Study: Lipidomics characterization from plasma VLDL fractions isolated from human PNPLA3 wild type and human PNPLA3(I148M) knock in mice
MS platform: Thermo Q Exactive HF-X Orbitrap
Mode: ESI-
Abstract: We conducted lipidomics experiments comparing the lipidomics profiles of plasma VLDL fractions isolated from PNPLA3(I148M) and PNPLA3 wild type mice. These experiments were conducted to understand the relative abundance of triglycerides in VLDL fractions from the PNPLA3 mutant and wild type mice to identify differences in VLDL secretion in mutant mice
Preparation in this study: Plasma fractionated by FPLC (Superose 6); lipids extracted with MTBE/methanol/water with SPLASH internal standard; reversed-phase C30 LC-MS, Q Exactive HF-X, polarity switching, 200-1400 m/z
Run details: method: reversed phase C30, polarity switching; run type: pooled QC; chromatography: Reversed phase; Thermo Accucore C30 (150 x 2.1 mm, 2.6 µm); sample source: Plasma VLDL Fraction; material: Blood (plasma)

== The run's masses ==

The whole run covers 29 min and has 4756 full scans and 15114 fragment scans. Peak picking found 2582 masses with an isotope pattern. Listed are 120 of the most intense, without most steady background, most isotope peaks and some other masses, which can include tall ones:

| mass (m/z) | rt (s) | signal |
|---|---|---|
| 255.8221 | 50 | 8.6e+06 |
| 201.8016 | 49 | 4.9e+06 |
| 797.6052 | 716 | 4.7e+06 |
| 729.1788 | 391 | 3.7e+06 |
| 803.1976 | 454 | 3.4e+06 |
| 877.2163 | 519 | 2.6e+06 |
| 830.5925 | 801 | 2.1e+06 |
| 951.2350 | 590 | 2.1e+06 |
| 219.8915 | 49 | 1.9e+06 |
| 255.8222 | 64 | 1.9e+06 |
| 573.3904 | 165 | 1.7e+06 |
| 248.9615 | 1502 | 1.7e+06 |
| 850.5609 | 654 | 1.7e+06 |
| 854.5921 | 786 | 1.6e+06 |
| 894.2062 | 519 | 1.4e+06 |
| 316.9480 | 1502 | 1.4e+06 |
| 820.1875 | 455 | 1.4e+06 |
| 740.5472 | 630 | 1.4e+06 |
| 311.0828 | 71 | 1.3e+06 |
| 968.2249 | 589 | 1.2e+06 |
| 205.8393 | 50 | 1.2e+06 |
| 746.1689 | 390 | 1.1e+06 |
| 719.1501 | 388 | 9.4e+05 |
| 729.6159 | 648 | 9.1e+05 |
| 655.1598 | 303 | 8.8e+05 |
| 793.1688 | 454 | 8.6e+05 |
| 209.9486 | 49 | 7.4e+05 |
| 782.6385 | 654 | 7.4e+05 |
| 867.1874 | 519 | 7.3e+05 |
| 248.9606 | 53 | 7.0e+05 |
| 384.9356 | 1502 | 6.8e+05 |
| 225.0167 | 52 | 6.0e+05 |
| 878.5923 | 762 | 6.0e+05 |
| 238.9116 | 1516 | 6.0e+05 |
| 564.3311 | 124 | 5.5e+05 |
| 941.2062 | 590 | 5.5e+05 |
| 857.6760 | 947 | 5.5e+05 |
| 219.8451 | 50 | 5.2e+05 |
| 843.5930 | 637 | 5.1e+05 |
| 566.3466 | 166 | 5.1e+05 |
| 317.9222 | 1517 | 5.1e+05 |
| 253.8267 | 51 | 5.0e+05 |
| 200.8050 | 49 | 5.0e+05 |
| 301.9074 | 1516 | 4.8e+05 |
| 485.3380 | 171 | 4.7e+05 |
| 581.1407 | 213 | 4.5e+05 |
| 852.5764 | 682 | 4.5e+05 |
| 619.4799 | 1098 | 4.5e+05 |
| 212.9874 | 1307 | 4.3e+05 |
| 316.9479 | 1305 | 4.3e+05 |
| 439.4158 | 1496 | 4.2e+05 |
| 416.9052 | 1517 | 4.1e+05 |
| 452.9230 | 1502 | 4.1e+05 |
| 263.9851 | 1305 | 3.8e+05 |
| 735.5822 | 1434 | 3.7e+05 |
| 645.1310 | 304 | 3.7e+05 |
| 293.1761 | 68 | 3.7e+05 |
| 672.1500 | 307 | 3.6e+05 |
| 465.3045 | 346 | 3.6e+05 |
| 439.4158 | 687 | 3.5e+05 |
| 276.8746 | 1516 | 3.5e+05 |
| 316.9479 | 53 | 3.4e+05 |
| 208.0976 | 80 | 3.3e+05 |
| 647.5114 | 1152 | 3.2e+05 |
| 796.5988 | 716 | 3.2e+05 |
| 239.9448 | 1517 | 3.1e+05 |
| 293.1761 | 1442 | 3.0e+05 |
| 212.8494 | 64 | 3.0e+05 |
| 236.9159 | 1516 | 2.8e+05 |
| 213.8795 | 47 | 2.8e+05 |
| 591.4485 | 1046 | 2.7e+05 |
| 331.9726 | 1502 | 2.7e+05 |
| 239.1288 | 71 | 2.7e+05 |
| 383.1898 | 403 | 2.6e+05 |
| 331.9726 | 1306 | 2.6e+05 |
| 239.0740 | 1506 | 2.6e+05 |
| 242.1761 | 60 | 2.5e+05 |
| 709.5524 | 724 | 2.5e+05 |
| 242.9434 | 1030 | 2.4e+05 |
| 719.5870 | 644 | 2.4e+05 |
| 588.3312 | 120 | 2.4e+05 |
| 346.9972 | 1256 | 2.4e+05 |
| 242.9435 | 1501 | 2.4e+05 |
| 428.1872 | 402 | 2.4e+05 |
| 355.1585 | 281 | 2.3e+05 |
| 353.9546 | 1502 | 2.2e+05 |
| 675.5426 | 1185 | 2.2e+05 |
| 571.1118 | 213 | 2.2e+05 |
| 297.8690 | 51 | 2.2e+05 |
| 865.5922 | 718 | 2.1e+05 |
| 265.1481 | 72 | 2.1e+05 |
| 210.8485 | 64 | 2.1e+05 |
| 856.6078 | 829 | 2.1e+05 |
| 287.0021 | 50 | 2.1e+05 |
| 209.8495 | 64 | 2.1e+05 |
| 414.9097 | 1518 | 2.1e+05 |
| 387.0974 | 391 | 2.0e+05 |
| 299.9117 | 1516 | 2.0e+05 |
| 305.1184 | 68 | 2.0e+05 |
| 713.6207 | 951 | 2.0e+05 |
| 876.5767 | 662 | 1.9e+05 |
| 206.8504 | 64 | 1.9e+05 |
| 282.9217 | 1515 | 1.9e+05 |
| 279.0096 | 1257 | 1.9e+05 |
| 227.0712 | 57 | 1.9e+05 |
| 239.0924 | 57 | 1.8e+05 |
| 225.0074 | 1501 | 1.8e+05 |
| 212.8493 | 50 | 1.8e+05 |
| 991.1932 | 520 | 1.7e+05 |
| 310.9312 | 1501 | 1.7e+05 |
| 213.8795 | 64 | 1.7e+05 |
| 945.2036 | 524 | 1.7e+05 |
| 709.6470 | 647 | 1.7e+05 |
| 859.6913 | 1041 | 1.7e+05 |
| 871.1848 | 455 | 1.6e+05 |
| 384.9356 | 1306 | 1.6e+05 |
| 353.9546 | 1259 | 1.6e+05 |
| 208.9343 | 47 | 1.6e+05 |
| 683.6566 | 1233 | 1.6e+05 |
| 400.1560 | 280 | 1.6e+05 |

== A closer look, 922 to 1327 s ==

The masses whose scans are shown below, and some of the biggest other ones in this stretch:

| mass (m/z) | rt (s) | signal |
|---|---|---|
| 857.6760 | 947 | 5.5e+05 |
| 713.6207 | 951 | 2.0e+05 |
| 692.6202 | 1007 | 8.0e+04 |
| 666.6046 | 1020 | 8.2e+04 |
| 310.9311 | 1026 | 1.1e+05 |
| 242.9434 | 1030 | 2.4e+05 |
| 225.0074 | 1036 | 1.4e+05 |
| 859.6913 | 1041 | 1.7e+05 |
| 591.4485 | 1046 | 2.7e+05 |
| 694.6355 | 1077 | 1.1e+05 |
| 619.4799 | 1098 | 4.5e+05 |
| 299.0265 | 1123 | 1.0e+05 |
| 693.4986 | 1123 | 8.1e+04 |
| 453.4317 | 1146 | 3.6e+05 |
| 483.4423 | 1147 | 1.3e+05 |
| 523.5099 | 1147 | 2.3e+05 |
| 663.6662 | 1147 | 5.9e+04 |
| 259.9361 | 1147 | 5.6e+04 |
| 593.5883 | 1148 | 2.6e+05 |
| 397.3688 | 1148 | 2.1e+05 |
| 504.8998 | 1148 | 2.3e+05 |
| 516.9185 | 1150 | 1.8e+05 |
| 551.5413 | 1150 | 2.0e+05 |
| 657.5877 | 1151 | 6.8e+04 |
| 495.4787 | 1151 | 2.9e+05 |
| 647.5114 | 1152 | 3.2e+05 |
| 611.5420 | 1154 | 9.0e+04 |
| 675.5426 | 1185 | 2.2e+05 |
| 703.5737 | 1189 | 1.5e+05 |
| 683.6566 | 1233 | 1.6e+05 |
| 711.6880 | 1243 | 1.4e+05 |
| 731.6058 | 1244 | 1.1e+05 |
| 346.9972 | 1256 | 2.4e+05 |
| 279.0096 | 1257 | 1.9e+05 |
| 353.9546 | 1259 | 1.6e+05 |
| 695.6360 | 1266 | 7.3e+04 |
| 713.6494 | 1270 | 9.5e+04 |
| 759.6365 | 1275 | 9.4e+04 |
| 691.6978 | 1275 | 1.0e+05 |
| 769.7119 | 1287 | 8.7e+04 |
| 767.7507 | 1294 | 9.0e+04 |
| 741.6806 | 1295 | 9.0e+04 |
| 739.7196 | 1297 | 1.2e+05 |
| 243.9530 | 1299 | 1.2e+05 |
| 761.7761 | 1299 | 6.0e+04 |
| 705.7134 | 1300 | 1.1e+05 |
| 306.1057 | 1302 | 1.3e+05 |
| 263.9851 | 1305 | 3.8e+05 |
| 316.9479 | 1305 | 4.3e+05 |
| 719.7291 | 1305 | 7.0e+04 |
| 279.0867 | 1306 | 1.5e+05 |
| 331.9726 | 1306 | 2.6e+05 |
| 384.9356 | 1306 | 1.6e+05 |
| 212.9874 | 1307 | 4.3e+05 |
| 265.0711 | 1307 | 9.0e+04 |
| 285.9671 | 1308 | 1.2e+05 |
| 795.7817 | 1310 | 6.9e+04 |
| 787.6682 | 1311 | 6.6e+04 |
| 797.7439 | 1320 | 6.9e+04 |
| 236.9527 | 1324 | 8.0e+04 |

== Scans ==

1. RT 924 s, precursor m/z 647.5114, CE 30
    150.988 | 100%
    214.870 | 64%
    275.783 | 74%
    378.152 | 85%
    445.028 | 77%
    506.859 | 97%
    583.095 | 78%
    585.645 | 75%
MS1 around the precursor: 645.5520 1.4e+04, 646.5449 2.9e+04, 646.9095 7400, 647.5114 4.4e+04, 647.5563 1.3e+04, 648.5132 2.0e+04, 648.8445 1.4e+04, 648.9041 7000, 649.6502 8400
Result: Reads as inorganic or metal-containing ion.

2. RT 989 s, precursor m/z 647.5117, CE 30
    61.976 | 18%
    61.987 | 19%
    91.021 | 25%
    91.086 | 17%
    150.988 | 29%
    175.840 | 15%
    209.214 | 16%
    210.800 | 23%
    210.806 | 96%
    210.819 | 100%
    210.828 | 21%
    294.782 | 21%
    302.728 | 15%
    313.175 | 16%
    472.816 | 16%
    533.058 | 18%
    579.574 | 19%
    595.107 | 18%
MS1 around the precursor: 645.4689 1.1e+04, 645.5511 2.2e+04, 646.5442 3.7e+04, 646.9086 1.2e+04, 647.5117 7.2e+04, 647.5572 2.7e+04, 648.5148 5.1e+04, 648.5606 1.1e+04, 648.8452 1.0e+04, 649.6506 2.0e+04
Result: Reads as inorganic or metal-containing ion.

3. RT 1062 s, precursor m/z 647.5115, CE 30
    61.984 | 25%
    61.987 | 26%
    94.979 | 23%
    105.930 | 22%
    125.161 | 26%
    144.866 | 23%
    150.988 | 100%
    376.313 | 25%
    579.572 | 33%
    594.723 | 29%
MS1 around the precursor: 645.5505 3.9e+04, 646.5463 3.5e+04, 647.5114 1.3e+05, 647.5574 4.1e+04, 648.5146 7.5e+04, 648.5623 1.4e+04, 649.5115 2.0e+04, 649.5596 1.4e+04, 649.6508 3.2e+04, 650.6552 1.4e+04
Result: Reads as inorganic or metal-containing ion.

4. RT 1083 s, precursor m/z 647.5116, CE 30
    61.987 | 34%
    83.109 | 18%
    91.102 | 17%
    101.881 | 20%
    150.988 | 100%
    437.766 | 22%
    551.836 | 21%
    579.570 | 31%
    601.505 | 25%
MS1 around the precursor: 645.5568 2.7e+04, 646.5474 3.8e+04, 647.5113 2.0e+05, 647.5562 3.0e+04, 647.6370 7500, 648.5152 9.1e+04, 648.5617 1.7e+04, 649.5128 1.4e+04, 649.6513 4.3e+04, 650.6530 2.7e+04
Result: Reads as inorganic or metal-containing ion.

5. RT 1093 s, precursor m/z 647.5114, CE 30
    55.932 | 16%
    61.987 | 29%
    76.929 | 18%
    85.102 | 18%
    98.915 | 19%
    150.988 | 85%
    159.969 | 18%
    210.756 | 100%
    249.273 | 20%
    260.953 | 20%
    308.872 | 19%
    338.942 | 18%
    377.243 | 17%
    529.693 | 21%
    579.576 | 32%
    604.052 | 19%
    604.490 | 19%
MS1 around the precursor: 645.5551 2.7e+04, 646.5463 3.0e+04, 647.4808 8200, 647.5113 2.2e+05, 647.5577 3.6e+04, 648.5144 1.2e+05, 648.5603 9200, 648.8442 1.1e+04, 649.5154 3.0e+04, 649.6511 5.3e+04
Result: Reads as inorganic or metal-containing ion.

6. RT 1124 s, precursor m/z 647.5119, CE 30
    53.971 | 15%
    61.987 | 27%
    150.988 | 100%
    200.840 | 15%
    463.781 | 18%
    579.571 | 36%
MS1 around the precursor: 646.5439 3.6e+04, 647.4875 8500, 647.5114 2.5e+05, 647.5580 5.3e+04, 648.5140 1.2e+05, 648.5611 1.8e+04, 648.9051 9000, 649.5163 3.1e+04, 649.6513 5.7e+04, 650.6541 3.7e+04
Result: Reads as inorganic or metal-containing ion.

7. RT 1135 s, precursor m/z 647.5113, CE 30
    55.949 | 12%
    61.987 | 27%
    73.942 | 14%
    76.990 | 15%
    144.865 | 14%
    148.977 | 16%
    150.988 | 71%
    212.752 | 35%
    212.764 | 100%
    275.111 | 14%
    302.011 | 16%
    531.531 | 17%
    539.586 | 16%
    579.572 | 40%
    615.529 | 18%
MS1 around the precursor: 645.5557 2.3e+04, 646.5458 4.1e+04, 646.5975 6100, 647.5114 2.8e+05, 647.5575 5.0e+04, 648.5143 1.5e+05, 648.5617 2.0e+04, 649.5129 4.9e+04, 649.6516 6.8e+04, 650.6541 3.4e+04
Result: Reads as inorganic or metal-containing ion.

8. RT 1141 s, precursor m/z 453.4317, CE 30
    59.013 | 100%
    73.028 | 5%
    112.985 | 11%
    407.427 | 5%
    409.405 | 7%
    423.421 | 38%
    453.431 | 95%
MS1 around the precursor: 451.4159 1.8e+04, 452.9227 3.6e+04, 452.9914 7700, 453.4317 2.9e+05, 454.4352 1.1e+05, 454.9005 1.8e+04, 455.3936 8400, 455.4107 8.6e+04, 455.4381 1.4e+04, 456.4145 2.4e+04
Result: The ion is C29H57O3-.

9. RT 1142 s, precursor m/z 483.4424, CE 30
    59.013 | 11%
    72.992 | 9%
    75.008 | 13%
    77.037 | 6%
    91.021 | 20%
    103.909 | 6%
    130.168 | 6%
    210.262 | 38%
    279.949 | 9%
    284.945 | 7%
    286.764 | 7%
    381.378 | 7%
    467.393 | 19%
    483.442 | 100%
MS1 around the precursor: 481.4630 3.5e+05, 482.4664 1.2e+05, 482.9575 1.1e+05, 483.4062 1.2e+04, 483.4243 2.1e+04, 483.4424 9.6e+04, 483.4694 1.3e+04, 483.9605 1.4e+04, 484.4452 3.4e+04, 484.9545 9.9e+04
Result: Ion formula probably C30H59O4-. This scan alone may not settle the call. The spectrum may be mixed.

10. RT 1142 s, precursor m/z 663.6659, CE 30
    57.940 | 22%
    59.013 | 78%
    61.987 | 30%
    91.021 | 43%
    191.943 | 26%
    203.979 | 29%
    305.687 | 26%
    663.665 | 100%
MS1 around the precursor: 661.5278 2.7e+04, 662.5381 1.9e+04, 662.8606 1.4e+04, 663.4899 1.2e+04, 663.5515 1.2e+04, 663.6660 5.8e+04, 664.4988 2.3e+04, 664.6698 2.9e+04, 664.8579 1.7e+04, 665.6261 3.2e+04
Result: Reads as inorganic or metal-containing ion.

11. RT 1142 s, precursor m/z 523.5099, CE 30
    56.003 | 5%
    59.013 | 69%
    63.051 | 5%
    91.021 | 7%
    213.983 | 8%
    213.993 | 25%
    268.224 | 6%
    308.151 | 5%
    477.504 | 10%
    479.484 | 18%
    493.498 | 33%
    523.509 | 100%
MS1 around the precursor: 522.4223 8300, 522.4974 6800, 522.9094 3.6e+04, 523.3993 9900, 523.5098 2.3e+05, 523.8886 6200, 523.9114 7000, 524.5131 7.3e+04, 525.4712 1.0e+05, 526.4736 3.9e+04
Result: The ion is C34H67O3-.

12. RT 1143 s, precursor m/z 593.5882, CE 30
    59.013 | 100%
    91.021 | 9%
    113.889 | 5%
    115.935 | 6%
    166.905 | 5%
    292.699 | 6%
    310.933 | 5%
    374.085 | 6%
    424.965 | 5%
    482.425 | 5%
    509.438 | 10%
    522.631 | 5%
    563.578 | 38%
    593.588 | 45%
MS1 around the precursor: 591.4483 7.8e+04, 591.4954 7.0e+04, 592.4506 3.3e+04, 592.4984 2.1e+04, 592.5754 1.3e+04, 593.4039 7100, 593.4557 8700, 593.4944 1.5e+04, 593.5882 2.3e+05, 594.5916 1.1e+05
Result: Ion formula probably C39H77O3-.

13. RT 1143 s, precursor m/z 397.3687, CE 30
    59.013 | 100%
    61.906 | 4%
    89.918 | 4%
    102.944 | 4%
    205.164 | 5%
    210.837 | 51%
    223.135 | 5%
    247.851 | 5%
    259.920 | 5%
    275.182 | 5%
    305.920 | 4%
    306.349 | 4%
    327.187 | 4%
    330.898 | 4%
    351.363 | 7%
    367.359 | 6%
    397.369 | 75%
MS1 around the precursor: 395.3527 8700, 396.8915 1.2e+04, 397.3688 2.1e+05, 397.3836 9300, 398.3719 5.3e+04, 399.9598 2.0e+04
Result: The ion is C25H49O3-. This scan alone may not settle the call.

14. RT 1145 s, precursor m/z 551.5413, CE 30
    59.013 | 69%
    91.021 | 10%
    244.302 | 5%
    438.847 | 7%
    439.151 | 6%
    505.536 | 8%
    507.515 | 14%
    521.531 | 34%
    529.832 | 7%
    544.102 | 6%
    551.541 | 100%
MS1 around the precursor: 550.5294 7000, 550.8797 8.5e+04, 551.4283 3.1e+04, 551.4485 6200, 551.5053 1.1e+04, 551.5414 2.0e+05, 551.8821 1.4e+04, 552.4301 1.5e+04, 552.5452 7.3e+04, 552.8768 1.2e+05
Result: The ion is C36H71O3-.

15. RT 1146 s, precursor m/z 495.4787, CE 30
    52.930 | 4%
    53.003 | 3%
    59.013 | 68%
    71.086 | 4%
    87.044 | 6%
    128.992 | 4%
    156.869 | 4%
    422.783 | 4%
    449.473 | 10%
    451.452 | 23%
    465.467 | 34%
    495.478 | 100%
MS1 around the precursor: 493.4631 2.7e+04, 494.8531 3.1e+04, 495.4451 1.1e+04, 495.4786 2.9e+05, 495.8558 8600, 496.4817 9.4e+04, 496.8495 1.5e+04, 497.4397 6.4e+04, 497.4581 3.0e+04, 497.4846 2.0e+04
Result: The ion is C32H63O3-.

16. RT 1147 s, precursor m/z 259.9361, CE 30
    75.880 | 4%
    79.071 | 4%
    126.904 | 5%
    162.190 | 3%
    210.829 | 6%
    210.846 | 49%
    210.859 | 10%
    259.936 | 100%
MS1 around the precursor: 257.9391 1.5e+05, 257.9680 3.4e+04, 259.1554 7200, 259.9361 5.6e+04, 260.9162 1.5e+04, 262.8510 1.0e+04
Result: Reads as inorganic or metal-containing ion.

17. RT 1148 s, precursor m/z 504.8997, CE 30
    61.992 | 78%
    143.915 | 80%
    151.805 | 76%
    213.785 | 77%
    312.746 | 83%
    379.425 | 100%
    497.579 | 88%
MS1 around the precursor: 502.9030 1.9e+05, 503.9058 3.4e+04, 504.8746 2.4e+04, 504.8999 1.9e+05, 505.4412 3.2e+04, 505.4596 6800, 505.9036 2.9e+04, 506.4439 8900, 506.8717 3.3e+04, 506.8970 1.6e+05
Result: Reads as inorganic or metal-containing ion.

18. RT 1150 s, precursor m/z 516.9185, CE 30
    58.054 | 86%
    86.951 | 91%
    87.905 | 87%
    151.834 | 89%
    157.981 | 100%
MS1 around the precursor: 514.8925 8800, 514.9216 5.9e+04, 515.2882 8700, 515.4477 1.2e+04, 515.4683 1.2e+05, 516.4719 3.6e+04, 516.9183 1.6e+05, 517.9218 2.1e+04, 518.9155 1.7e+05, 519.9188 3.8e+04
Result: Reads as inorganic or metal-containing ion.

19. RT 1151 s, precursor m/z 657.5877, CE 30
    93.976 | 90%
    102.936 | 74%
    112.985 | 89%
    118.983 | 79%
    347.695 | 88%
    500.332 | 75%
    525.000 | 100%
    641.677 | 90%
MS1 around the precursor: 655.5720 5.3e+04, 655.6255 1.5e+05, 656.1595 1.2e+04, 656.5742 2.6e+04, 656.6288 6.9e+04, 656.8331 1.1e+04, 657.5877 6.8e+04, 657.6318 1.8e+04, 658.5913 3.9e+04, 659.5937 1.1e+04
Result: Reads as inorganic or metal-containing ion.

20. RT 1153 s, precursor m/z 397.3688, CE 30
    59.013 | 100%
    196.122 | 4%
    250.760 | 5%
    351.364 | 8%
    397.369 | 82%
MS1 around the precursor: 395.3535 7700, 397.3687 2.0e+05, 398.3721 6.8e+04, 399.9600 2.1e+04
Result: The ion is C25H49O3-.

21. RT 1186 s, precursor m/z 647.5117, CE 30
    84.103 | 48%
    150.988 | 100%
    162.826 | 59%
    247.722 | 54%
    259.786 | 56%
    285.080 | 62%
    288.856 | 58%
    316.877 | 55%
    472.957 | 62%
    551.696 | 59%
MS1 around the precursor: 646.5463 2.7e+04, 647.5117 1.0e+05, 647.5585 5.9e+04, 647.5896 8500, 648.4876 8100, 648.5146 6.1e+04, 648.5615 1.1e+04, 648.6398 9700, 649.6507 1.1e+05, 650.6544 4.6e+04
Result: Reads as inorganic or metal-containing ion.

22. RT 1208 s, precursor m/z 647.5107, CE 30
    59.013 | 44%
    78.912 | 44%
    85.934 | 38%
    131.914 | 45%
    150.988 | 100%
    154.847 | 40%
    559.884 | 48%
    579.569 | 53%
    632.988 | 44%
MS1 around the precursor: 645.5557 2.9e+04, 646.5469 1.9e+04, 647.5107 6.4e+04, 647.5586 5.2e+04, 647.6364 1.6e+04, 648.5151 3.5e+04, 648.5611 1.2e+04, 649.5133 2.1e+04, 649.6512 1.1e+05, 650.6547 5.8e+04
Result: Reads as inorganic or metal-containing ion. The spectrum may be mixed.

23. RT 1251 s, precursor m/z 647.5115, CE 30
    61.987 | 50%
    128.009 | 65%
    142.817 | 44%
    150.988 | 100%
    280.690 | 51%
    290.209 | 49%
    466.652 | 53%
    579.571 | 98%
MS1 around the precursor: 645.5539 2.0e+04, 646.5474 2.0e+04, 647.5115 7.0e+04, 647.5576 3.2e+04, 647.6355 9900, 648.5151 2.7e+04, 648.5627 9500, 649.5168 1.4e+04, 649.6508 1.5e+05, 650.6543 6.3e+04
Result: Reads as inorganic or metal-containing ion.

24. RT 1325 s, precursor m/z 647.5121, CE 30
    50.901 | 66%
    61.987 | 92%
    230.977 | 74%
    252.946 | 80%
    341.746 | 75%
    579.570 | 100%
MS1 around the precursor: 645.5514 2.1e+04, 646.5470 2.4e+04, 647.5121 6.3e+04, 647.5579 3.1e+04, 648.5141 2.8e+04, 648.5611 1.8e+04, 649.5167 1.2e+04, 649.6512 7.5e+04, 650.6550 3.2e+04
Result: Reads as inorganic or metal-containing ion.

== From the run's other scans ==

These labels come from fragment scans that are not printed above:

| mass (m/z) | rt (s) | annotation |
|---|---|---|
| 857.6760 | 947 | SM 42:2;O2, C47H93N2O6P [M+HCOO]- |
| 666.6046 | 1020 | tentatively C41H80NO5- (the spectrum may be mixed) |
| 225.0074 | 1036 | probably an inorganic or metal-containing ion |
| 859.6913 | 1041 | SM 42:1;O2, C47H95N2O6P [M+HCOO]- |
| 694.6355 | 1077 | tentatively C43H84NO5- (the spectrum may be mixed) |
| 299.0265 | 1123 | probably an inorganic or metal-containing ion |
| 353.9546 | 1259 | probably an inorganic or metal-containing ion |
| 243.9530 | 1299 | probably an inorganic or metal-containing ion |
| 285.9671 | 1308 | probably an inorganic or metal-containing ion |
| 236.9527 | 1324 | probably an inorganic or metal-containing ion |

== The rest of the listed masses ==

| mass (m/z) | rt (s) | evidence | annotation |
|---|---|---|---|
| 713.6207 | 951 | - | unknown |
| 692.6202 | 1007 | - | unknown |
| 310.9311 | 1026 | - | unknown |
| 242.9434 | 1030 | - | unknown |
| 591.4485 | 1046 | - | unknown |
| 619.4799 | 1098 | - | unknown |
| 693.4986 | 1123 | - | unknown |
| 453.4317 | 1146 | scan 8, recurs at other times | probably C29H57O3- (perhaps background, or a peak's tail) |
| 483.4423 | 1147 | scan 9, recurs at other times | tentatively C30H59O4- (the spectrum may be mixed) (perhaps background, or a peak's tail) |
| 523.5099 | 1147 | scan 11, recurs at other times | probably C34H67O3- (perhaps background, or a peak's tail) |
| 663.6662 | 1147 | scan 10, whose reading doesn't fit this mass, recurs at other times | unknown (perhaps background, or a peak's tail) |
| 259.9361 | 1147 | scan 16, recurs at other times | probably an inorganic or metal-containing ion (perhaps background, or a peak's tail) |
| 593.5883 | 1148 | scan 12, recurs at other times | tentatively C39H77O3- (perhaps background, or a peak's tail) |
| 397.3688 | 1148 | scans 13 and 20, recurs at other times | probably C25H49O3- (perhaps background, or a peak's tail) |
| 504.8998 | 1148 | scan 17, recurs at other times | probably an inorganic or metal-containing ion (perhaps background, or a peak's tail) |
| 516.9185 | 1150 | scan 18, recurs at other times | probably an inorganic or metal-containing ion (perhaps background, or a peak's tail) |
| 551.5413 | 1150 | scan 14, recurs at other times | probably C36H71O3- (perhaps background, or a peak's tail) |
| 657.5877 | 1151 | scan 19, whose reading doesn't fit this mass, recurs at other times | unknown (perhaps background, or a peak's tail) |
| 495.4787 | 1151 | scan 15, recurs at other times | probably C32H63O3- (perhaps background, or a peak's tail) |
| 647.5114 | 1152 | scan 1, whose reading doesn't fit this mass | unknown |
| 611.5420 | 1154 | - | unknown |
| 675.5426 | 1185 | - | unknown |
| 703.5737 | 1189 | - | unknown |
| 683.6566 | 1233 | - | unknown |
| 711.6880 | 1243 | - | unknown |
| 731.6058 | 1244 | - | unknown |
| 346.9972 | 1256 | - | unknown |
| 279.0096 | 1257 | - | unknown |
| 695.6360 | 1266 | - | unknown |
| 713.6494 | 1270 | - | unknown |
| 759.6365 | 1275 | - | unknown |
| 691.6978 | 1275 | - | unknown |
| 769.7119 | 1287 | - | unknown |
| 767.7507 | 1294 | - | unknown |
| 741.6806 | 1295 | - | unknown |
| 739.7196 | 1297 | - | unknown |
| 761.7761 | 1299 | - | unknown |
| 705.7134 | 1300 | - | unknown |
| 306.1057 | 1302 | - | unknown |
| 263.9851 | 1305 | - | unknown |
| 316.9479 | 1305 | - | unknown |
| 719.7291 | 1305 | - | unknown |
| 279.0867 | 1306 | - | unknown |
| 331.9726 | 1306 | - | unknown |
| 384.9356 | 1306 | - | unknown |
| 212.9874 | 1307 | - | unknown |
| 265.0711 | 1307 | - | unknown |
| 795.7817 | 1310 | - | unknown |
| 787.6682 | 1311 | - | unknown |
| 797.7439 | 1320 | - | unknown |